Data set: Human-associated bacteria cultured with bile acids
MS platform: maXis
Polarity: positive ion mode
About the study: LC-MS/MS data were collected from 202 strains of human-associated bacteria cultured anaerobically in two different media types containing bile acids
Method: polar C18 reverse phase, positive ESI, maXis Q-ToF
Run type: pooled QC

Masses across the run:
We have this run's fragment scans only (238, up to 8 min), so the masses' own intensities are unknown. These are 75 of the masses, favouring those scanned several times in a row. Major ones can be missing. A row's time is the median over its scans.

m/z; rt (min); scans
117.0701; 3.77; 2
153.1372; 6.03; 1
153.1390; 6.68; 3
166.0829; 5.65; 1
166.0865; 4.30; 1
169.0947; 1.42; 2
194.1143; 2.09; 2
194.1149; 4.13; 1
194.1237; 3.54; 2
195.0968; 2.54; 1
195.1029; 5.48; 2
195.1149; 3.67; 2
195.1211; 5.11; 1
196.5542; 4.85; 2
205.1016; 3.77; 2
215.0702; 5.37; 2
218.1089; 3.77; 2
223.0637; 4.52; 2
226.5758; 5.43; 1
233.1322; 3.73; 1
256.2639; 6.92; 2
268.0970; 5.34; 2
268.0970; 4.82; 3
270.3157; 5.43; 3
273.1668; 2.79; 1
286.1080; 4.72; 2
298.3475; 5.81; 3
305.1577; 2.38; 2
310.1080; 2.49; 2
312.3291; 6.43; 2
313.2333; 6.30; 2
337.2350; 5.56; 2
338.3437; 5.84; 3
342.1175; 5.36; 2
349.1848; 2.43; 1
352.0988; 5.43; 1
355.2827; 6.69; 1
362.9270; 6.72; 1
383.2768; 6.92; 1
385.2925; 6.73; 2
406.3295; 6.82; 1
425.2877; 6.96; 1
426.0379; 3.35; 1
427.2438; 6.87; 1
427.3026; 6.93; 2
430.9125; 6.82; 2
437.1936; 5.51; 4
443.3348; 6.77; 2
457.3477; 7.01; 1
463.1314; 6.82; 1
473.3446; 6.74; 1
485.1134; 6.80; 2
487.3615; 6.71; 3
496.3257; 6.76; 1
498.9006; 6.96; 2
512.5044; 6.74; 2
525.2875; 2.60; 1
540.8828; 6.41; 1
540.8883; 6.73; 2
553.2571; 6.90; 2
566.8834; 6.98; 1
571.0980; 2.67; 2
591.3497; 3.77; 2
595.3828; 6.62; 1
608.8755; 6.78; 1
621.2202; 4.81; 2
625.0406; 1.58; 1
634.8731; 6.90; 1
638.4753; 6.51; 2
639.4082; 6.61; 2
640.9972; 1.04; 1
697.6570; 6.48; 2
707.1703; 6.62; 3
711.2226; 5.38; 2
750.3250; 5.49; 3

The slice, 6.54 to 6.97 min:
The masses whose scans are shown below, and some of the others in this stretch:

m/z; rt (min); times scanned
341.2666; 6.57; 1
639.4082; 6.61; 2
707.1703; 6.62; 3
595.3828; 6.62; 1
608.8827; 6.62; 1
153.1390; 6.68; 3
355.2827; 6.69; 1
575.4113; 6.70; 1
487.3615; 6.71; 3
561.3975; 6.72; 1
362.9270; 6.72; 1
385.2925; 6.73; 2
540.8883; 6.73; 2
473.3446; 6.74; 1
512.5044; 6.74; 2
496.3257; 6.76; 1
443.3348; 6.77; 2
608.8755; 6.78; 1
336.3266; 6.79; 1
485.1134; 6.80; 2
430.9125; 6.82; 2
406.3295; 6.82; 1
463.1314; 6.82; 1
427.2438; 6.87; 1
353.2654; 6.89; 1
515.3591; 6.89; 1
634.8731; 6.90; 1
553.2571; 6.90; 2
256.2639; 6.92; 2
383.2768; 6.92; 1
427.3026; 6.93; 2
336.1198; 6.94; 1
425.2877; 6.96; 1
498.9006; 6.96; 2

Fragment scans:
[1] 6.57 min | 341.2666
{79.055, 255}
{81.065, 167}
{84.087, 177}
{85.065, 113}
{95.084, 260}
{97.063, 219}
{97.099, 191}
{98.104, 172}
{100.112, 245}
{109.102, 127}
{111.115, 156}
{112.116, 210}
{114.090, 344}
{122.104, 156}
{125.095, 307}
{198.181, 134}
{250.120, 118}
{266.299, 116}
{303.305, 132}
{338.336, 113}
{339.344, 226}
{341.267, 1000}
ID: Best ion formula, uncertain: C20H37O4+. This scan alone may not settle the call. Much of the strong signal is not assigned to this ion.

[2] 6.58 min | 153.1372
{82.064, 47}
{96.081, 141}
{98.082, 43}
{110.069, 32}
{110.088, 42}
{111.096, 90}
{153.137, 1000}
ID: Low-mass fragments fit 96.081 C6H10N+, 82.064 C5H8N+. Formula: undetermined. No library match.

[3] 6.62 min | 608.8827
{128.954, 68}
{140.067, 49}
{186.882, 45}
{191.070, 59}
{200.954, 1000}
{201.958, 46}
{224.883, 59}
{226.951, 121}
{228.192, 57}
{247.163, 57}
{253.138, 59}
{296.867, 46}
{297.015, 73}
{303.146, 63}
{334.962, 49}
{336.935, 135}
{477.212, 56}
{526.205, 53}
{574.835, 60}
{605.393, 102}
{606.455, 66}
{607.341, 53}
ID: Reads as inorganic or metal-containing ion. This scan alone may not settle the call. Confidence 0.78.

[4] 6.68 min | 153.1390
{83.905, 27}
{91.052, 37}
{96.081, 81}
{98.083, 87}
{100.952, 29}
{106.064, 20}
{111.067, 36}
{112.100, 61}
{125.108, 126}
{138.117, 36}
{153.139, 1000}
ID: Losses from the precursor: C2H4 to 125.108. Composition C9H17N2+; not identified further. This scan alone may not settle the call.

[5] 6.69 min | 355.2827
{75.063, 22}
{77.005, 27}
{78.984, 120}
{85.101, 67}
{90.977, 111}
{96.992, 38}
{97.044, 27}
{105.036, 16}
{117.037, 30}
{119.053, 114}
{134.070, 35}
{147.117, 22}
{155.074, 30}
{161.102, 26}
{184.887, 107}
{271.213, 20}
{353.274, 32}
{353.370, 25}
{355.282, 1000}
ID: Low-mass fragments fit 147.117 C11H15+, 85.101 C6H13+. Formula: undetermined. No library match.

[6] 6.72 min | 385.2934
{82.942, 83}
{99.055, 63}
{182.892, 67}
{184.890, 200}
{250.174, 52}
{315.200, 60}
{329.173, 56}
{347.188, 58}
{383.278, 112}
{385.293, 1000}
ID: Reads as siloxane background ion. This scan alone may not settle the call. Confidence 0.90.

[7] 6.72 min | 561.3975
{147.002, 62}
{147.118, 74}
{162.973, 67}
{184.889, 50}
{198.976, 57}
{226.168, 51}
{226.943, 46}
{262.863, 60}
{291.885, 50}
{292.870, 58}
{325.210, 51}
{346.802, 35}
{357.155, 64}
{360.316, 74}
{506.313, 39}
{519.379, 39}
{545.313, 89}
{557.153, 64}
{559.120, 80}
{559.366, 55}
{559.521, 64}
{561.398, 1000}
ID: Best ion formula, uncertain: C28H58NaO9+. This scan alone may not settle the call.

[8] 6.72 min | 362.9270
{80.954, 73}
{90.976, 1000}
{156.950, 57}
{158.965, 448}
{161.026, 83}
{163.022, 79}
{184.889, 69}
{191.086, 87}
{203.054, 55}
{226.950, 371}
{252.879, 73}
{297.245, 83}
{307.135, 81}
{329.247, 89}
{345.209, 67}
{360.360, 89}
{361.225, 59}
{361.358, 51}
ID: Reads as salt cluster ion. Confidence 0.97.

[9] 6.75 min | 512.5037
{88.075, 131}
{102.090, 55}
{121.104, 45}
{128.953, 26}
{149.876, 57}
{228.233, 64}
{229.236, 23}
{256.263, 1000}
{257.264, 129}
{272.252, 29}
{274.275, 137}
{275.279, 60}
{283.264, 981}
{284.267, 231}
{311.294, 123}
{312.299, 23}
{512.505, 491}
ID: Composition C32H66NO3+; not identified further. Confidence 0.99.

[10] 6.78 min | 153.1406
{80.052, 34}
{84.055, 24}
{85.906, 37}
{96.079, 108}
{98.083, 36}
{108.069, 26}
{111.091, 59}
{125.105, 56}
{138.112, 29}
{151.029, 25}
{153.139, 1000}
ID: Formula: undetermined. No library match.

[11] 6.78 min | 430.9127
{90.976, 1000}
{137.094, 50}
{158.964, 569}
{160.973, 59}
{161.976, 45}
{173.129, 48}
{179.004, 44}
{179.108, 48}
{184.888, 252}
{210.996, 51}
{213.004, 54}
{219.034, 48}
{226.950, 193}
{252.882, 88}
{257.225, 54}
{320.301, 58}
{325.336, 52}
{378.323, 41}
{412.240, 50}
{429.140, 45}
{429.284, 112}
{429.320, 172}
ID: Reads as salt cluster ion. Confidence 0.84.

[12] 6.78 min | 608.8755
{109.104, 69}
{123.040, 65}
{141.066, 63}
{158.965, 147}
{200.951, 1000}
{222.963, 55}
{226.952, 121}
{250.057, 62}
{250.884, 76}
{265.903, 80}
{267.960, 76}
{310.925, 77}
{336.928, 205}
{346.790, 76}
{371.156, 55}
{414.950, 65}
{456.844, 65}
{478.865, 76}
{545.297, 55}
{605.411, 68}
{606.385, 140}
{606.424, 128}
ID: Reads as inorganic or metal-containing ion. Confidence 0.65.

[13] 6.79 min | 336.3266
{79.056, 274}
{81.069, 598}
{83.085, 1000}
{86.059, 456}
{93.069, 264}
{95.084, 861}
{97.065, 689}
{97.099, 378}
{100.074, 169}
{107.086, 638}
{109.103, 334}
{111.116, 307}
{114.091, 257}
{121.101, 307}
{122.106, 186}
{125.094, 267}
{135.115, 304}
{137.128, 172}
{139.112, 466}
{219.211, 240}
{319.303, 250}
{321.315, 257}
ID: Best ion formula, uncertain: C22H42NO+.

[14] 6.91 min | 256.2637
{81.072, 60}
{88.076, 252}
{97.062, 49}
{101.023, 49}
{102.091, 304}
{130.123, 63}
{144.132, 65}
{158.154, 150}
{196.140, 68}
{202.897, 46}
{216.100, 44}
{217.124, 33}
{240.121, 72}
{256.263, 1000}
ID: Ion C16H34NO+, likely [M+H]+ of C16H33NO; structure open. Confidence 0.96.
Structure candidates for C16H33NO [M+H]+, most likely first: N-heptylnonanamide, CCCCCCCCC(=O)NCCCCCCC: 34% | N-dodecylbutanamide, CCCCCCCCCCCCNC(=O)CCC: 3% | Palmitamide, CCCCCCCCCCCCCCCC(N)=O: 3% | not listed: 60%

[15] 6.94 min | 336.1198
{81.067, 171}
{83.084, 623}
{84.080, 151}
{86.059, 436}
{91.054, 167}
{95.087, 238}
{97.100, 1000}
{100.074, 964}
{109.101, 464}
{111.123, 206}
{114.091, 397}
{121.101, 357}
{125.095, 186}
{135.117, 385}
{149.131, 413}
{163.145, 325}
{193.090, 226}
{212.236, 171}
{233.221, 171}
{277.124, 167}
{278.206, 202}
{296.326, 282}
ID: Low-mass fragments fit 135.117 C10H15+, 121.101 C9H13+, 109.101 C8H13+, 97.100 C7H13+, 91.054 C7H7+. Often a marker: 91.054 (benzyl or tropylium); isomers are possible. Formula: undetermined. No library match.

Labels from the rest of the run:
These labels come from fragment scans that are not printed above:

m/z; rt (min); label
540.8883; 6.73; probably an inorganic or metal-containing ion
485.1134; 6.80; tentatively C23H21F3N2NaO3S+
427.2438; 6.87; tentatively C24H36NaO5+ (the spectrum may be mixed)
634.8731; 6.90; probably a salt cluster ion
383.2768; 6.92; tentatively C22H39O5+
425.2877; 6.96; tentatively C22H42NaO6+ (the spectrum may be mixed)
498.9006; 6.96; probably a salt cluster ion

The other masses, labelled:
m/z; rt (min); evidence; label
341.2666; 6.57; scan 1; tentatively C20H37O4+ (the spectrum may be mixed)
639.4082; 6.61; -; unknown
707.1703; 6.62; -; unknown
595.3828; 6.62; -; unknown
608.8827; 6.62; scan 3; probably an inorganic or metal-containing ion
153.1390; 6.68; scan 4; probably C9H17N2+
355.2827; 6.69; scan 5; unknown
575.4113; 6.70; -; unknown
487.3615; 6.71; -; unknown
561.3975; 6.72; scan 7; tentatively C28H58NaO9+
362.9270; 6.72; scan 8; probably a salt cluster ion
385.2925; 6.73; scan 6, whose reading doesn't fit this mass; unknown
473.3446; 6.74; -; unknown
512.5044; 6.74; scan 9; C32H66NO3+
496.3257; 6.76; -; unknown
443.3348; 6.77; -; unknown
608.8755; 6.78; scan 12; probably an inorganic or metal-containing ion
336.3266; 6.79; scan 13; tentatively C22H42NO+
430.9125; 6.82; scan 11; probably a salt cluster ion
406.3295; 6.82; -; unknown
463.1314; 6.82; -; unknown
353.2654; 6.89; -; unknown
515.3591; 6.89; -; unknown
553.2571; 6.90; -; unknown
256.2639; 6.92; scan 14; probably C16H33NO [M+H]+
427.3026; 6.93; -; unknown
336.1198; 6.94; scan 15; unknown